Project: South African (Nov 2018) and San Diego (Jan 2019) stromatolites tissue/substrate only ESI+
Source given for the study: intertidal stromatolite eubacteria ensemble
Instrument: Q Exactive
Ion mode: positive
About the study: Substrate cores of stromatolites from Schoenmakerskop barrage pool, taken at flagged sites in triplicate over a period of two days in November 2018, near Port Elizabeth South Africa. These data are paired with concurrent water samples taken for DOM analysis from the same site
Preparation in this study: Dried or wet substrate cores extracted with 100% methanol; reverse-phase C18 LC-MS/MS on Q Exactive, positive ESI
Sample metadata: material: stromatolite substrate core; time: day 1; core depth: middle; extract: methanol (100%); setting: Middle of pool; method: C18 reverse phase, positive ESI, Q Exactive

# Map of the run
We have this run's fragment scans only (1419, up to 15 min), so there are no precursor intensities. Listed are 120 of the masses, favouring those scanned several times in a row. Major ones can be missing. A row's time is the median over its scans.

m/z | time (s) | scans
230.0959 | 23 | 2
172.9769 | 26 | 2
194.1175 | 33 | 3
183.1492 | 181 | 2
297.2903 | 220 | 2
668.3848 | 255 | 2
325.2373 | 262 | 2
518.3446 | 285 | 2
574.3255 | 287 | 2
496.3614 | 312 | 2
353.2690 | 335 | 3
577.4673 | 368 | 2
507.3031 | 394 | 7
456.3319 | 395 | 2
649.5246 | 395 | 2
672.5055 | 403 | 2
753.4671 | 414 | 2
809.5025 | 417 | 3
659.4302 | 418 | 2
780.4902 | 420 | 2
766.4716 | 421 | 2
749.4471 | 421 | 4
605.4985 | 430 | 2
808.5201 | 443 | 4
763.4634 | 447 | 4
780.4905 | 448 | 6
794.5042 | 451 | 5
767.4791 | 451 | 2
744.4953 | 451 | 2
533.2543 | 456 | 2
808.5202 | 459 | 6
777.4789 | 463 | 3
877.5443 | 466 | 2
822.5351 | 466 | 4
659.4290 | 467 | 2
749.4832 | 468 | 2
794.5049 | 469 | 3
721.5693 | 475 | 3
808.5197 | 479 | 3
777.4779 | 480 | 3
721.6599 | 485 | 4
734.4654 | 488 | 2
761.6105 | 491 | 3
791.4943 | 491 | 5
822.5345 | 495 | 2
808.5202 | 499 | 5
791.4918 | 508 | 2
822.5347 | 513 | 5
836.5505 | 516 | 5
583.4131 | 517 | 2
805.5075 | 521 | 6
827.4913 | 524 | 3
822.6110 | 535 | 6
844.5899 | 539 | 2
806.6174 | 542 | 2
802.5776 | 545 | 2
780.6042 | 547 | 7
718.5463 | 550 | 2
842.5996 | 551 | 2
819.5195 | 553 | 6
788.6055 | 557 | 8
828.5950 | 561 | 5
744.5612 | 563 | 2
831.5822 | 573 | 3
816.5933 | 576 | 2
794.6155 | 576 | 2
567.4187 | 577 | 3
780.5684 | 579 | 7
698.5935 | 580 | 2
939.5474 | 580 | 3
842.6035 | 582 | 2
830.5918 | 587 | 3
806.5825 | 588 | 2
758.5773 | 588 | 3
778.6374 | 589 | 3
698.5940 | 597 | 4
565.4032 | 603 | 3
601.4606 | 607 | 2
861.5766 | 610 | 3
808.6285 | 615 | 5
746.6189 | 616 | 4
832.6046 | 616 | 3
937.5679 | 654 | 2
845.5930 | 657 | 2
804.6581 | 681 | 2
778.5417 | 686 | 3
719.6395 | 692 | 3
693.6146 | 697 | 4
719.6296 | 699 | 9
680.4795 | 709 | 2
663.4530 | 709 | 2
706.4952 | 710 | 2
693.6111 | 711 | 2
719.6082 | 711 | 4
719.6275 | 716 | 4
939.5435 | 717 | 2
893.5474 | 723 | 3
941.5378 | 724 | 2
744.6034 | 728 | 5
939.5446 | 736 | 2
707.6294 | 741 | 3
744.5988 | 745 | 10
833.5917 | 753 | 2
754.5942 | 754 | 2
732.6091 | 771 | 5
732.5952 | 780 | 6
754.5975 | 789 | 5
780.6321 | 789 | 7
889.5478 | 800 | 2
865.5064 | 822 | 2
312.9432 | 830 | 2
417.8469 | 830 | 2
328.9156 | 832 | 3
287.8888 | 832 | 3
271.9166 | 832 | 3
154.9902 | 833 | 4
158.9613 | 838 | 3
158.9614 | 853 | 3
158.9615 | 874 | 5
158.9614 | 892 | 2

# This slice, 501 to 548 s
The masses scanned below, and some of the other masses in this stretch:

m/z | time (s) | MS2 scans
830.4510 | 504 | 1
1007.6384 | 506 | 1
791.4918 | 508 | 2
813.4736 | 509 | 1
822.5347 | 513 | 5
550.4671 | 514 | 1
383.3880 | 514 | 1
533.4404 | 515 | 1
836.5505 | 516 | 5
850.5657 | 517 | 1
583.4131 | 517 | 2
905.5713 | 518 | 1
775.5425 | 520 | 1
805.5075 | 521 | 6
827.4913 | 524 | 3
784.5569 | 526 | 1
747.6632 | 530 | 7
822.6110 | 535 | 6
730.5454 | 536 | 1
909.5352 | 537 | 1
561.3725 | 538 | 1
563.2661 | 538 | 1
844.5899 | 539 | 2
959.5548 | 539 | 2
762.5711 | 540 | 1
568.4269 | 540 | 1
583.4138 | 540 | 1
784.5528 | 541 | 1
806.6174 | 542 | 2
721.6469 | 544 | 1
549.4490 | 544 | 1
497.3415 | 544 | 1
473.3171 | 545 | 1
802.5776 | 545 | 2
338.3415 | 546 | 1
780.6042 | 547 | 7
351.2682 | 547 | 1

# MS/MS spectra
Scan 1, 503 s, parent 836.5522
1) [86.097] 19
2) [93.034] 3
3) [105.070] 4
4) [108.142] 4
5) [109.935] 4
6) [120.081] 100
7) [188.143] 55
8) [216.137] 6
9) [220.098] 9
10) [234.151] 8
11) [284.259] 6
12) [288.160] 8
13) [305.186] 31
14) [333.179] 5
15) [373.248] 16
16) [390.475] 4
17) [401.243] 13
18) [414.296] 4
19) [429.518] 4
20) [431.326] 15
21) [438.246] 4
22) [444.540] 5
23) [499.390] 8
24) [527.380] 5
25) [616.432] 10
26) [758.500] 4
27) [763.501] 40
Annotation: By mass alone: 120.081 C8H10N+, 86.097 C5H12N+. Possible markers: 120.081 (phenylalanine immonium), 86.097 (leucine or isoleucine immonium).

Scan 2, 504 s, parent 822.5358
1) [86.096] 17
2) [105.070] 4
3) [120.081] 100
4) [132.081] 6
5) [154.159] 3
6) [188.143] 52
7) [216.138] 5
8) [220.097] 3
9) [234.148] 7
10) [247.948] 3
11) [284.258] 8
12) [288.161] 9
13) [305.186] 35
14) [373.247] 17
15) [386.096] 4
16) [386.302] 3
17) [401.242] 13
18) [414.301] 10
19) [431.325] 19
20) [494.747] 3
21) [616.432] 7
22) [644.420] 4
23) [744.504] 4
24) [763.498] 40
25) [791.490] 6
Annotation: By mass alone: 132.081 C9H10N+, 120.081 C8H10N+, 86.096 C5H12N+. Possible markers: 120.081 (phenylalanine immonium), 86.096 (leucine or isoleucine immonium).

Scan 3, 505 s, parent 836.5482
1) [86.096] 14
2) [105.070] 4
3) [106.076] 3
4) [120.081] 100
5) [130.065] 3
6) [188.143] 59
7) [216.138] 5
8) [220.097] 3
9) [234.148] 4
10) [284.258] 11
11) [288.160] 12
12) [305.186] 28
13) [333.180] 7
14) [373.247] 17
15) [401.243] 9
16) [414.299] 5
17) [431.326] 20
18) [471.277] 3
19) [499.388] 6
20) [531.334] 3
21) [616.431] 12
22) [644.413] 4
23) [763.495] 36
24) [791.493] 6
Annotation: By mass alone: 120.081 C8H10N+, 86.096 C5H12N+. Possible markers: 120.081 (phenylalanine immonium).

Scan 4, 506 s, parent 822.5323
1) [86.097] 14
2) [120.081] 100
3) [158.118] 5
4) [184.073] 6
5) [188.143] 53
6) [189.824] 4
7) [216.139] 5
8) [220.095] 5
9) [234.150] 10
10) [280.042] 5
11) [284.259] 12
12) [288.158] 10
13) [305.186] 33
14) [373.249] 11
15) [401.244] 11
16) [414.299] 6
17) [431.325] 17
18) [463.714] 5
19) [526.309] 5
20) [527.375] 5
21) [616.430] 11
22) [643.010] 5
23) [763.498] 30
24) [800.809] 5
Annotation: By mass alone: 120.081 C8H10N+, 86.097 C5H12N+. Possible markers: 120.081 (phenylalanine immonium).

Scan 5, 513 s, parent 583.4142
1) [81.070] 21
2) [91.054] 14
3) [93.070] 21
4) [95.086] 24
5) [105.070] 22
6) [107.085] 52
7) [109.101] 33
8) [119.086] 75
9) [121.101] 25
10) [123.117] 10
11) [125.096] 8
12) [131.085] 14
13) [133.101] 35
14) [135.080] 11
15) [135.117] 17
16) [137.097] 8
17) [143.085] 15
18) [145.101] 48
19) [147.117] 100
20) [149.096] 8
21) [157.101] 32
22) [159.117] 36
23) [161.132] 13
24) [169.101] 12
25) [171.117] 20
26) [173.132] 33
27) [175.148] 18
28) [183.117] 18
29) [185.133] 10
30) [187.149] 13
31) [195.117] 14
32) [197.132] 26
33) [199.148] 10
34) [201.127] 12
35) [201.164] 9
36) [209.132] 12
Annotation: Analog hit: Astaxanthin | CC(C=CC=C(C)C=CC1C(C)C(=O)C(=O)CC1(C)C)=CC=CC=C(C)C=CC=C(C)C=CC1C(C)C(=O)C(=O)CC1(C)C | [M+H]+ | delta -13.9793 | +H2 -O. Likely C40H54O3, observed as [M+H]+. Likely change: a carbonyl reduced to CH2. Treat the relationship as a lead only.
Assigned peaks:
- 81.070: C6H9+
- 93.070: C7H9+
- 95.086: C7H11+
- 105.070: C8H9+
- 107.085: C8H11+
- 109.101: C8H13+
- 119.086: C9H11+
- 121.101: C9H13+
- 123.117: C9H15+
- 125.096: C8H13O+
- 131.085: C10H11+
- 133.101: C10H13+
- 135.080: C9H11O+
- 135.117: C10H15+
- 137.097: C9H13O+
- 143.085: C11H11+
- 145.101: C11H13+
- 147.117: C11H15+
- 157.101: C12H13+
- 159.117: C12H15+
- 161.132: C12H17+
- 169.101: C13H13+
- 171.117: C13H15+
- 173.132: C13H17+
- 175.148: C13H19+
- 183.117: C14H15+
- 185.133: C14H17+
- 187.149: C14H19+
- 195.117: C15H15+
- 197.132: C15H17+
- 201.127: C14H17O+
- 209.132: C16H17+

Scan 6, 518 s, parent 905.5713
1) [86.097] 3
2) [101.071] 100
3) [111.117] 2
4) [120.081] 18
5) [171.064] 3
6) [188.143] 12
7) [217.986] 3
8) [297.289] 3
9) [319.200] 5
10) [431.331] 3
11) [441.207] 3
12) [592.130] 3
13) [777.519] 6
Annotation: By mass alone: 120.081 C8H10N+, 101.071 C4H9N2O+. Possible markers: 120.081 (phenylalanine immonium).

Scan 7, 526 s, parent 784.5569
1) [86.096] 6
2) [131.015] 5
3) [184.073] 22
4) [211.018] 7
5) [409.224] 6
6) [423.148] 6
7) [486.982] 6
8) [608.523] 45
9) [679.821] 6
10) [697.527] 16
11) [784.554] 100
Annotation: Neutral losses: C6H8O6 to 608.523. By mass alone: 86.096 C5H12N+.

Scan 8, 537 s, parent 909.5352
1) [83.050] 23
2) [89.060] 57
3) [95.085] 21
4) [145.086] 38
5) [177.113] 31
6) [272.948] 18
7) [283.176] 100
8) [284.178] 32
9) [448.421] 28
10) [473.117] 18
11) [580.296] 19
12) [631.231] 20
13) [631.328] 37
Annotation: By mass alone: 145.086 C7H13O3+, 95.085 C7H11+, 89.060 C4H9O2+, 83.050 C5H7O+. Possible markers: 89.060 (polyethylene glycol unit).

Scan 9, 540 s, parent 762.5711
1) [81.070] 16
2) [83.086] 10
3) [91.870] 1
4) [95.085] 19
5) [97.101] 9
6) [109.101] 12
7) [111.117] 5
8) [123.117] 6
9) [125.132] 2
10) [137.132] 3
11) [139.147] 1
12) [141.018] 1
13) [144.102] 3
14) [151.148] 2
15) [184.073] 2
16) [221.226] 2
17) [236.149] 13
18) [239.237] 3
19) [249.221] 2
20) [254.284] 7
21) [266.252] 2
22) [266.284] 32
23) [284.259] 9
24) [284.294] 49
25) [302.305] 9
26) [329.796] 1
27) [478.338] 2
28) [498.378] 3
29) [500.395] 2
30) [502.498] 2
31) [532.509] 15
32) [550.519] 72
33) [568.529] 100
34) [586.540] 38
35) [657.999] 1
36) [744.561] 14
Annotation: C41H80NO11+; most likely C41H79NO11 as [M+H]+. No structure assigned. Confidence 0.80.
Assigned peaks:
- 81.070: C6H9+
- 83.086: C6H11+
- 95.085: C7H11+
- 97.101: C7H13+
- 109.101: C8H13+
- 111.117: C8H15+
- 123.117: C9H15+
- 236.149: C10H22NO5+
- 254.284: C17H36N+
- 266.284: C18H36N+
- 284.259: C17H34NO2+
- 284.294: C18H38NO+
- 302.305: C18H40NO2+
- 532.509: C35H66NO2+
- 550.519: C35H68NO3+
- 568.529: C35H70NO4+
- 586.540: C35H72NO5+
- 744.561: C41H78NO10+ (loss of H2O)

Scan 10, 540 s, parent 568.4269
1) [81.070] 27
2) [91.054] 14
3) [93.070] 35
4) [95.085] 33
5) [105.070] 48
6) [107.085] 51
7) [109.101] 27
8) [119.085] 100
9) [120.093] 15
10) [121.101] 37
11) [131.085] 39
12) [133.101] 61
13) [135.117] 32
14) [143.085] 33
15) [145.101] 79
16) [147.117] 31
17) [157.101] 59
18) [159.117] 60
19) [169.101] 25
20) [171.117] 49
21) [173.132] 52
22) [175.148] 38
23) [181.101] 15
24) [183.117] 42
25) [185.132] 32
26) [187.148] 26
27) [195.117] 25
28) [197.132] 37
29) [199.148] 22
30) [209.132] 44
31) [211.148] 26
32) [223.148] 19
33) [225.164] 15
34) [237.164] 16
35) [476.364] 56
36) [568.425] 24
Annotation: By mass alone: 173.132 C13H17+, 171.117 C13H15+, 169.101 C13H13+, 159.117 C12H15+, 157.101 C12H13+, 147.117 C11H15+, 145.101 C11H13+, 143.085 C11H11+, 135.117 C10H15+, 133.101 C10H13+, 131.085 C10H11+, 121.101 C9H13+, 119.085 C9H11+, 109.101 C8H13+, 107.085 C8H11+, 105.070 C8H9+, 95.085 C7H11+, 93.070 C7H9+, 91.054 C7H7+, 81.070 C6H9+. Candidate ion formulas, none certain: C36H59NO2P+ 0.14.

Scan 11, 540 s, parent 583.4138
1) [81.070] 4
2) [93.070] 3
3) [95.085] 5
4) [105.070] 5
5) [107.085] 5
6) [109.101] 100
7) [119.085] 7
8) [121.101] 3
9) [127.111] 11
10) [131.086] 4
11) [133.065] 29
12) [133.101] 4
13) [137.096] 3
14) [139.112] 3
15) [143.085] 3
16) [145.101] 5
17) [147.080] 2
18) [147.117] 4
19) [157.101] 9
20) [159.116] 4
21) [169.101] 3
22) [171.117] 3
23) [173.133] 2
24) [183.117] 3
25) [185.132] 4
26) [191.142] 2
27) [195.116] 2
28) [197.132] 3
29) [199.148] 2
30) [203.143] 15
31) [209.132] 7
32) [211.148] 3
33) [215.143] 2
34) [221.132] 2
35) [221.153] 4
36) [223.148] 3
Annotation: Composition C40H55O3+; not identified further. Confidence 1.00.
Assigned peaks:
- 81.070: C6H9+
- 95.085: C7H11+
- 105.070: C8H9+
- 107.085: C8H11+
- 109.101: C8H13+
- 119.085: C9H11+
- 127.111: C8H15O+
- 133.065: C9H9O+
- 145.101: C11H13+
- 157.101: C12H13+
- 203.143: C14H19O+
- 209.132: C16H17+

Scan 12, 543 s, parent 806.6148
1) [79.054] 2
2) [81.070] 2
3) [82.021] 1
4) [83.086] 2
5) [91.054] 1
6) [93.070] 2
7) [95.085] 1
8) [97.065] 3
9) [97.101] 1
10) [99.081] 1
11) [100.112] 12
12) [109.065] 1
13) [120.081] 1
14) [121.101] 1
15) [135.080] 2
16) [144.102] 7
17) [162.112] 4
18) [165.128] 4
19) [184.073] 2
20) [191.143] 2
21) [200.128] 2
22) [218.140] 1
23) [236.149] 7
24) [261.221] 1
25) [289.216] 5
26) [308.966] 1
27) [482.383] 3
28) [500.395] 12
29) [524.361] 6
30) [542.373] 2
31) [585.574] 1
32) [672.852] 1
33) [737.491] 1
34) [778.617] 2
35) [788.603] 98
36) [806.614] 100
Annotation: Neutral losses: H2O to 788.603. By mass alone: 144.102 C7H14NO2+, 100.112 C6H14N+.

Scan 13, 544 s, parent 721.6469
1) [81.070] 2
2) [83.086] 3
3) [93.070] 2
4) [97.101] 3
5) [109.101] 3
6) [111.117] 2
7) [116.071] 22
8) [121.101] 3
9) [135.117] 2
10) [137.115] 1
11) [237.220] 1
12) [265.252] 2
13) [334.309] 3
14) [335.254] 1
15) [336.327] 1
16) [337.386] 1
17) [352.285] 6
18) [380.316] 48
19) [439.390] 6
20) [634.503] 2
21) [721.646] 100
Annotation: By mass alone: 121.101 C9H13+, 116.071 C5H10NO2+, 109.101 C8H13+, 97.101 C7H13+, 83.086 C6H11+. Candidate ion formulas, none certain: C44H85N2O5+ 0.11.

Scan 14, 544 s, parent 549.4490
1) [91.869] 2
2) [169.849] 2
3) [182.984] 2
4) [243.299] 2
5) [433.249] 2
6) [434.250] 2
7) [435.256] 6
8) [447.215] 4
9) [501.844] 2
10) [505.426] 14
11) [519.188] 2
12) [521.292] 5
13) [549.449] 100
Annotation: Ion formula probably C32H62NaO5+. Another ion of the same compound would help confirm this.

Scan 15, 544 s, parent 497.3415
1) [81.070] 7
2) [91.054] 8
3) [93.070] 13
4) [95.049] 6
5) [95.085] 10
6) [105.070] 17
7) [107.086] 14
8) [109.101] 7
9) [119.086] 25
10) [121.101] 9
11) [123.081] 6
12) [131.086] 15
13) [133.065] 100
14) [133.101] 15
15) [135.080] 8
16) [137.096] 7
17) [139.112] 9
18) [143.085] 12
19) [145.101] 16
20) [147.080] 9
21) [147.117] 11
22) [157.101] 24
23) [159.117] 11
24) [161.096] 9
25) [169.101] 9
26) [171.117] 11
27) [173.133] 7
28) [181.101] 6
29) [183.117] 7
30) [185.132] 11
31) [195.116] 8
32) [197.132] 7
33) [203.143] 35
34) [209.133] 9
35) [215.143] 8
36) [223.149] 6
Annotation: [M+H]+ of C35H44O2; a weak lead is CC(C=O)=CC=CC(C)=CC=CC(C)=CC=CC=C(C)C=CC=C(C)C=CC1=C(C)C(=O)CCC1(C)C or something close to it. Confidence 0.52.
Structure candidates, most likely first:
- CC(C=O)=CC=CC(C)=CC=CC(C)=CC=CC=C(C)C=CC=C(C)C=CC1=C(C)C(=O)CCC1(C)C as [M+H]+ (0.26)
- CC(C=CC=C(C)C=CC(=O)C(C)(C)O)=CC=CC=C(C)C=CC=C(C)C=CC1=C(C)C(=O)CCC1(C)C as [M+H-H2O]+ (0.05)
- CC(=O)C=CC=CC(C)=CC=CC(C)=CC=CC=C(C)C=CC=C(C)C=CC1=C(C)C(=O)CCC1(C)C as [M+H]+ (in silico) (0.05)
- not listed (0.64)
Assigned peaks:
- 81.070: C6H9+
- 91.054: C7H7+
- 93.070: C7H9+
- 95.049: C6H7O+
- 95.085: C7H11+
- 105.070: C8H9+
- 107.086: C8H11+
- 109.101: C8H13+
- 119.086: C9H11+
- 121.101: C9H13+
- 123.081: C8H11O+
- 131.086: C10H11+
- 133.065: C9H9O+
- 133.101: C10H13+
- 135.080: C9H11O+
- 137.096: C9H13O+
- 139.112: C9H15O+
- 143.085: C11H11+
- 145.101: C11H13+
- 147.080: C10H11O+
- 147.117: C11H15+
- 157.101: C12H13+
- 159.117: C12H15+
- 161.096: C11H13O+
- 169.101: C13H13+
- 171.117: C13H15+
- 173.133: C13H17+
- 181.101: C14H13+
- 183.117: C14H15+
- 185.132: C14H17+
- 195.116: C15H15+
- 197.132: C15H17+
- 203.143: C14H19O+
- 209.133: C16H17+
- 215.143: C15H19O+
- 223.149: C17H19+

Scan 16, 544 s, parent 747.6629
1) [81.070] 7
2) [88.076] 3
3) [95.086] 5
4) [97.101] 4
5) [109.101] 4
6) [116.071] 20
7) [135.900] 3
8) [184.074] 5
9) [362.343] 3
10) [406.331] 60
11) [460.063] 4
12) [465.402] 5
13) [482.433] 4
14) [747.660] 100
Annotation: By mass alone: 116.071 C5H10NO2+, 109.101 C8H13+, 97.101 C7H13+, 95.086 C7H11+, 81.070 C6H9+.

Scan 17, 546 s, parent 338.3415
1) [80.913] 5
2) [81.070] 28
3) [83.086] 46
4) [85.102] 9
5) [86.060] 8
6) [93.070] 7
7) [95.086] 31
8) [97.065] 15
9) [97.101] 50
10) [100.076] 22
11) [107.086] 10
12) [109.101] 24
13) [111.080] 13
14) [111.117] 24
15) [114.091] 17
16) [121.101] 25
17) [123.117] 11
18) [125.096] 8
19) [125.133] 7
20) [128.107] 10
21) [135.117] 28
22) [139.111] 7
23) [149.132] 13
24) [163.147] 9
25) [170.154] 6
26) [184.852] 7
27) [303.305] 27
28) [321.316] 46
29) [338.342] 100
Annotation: C22H44NO+; most likely C22H43NO as [M+H]+. No structure assigned. Confidence 0.97.
Assigned peaks:
- 81.070: C6H9+
- 83.086: C6H11+
- 85.102: C6H13+
- 86.060: C4H8NO+
- 93.070: C7H9+
- 95.086: C7H11+
- 97.065: C6H9O+
- 97.101: C7H13+
- 100.076: C5H10NO+
- 107.086: C8H11+
- 109.101: C8H13+
- 111.080: C7H11O+
- 111.117: C8H15+
- 114.091: C6H12NO+
- 121.101: C9H13+
- 123.117: C9H15+
- 125.096: C8H13O+
- 125.133: C9H17+
- 128.107: C7H14NO+
- 135.117: C10H15+
- 139.111: C9H15O+
- 149.132: C11H17+
- 163.147: C12H19+
- 170.154: C10H20NO+
- 303.305: C22H39+ (loss of H2O + NH3)
- 321.316: C22H41O+ (loss of NH3)
- 338.342: C22H44NO+ (precursor)

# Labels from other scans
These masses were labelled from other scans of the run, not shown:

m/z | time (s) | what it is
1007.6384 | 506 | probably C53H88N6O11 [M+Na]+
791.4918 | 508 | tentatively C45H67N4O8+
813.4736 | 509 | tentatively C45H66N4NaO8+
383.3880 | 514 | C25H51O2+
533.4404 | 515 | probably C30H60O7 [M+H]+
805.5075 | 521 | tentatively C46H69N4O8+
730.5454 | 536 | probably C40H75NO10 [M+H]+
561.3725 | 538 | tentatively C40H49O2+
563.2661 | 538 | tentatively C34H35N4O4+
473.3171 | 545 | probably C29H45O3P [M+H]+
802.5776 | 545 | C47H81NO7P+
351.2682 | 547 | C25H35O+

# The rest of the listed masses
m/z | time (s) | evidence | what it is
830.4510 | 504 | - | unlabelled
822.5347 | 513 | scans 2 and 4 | unlabelled
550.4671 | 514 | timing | probably [M+NH4]+ of the molecule that gives 533.4404 (C30H60O7)
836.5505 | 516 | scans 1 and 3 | unlabelled
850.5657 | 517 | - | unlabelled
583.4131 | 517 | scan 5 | probably C40H54O3 [M+H]+
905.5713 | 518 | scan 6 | unlabelled
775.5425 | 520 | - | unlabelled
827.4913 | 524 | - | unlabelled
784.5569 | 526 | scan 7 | unlabelled
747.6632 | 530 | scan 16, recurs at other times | unlabelled (perhaps background, or a peak's tail)
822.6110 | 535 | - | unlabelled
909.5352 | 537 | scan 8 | unlabelled
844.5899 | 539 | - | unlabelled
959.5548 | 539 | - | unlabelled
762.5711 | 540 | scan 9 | probably C41H79NO11 [M+H]+
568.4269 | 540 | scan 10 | unlabelled
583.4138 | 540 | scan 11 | C40H55O3+
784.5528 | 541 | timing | probably [M+Na]+ of the molecule that gives 762.5711 (C41H79NO11)
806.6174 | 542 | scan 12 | unlabelled
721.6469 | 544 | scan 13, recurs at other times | unlabelled (perhaps background, or a peak's tail)
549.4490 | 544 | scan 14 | tentatively C32H62NaO5+
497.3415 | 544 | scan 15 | tentatively CC(C=O)=CC=CC(C)=CC=CC(C)=CC=CC=C(C)C=CC=C(C)C=CC1=C(C)C(=O)CCC1(C)C or an isomer, C35H44O2 [M+H]+
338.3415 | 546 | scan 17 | probably C22H43NO [M+H]+
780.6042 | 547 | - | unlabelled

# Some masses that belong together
- At 515 s, 2 masses probably come from one molecule, C30H60O7: 533.4404 [M+H]+ and 550.4671 [M+NH4]+.
- At 540 s, 2 masses probably come from one molecule, C41H79NO11: 762.5711 [M+H]+ and 784.5528 [M+Na]+.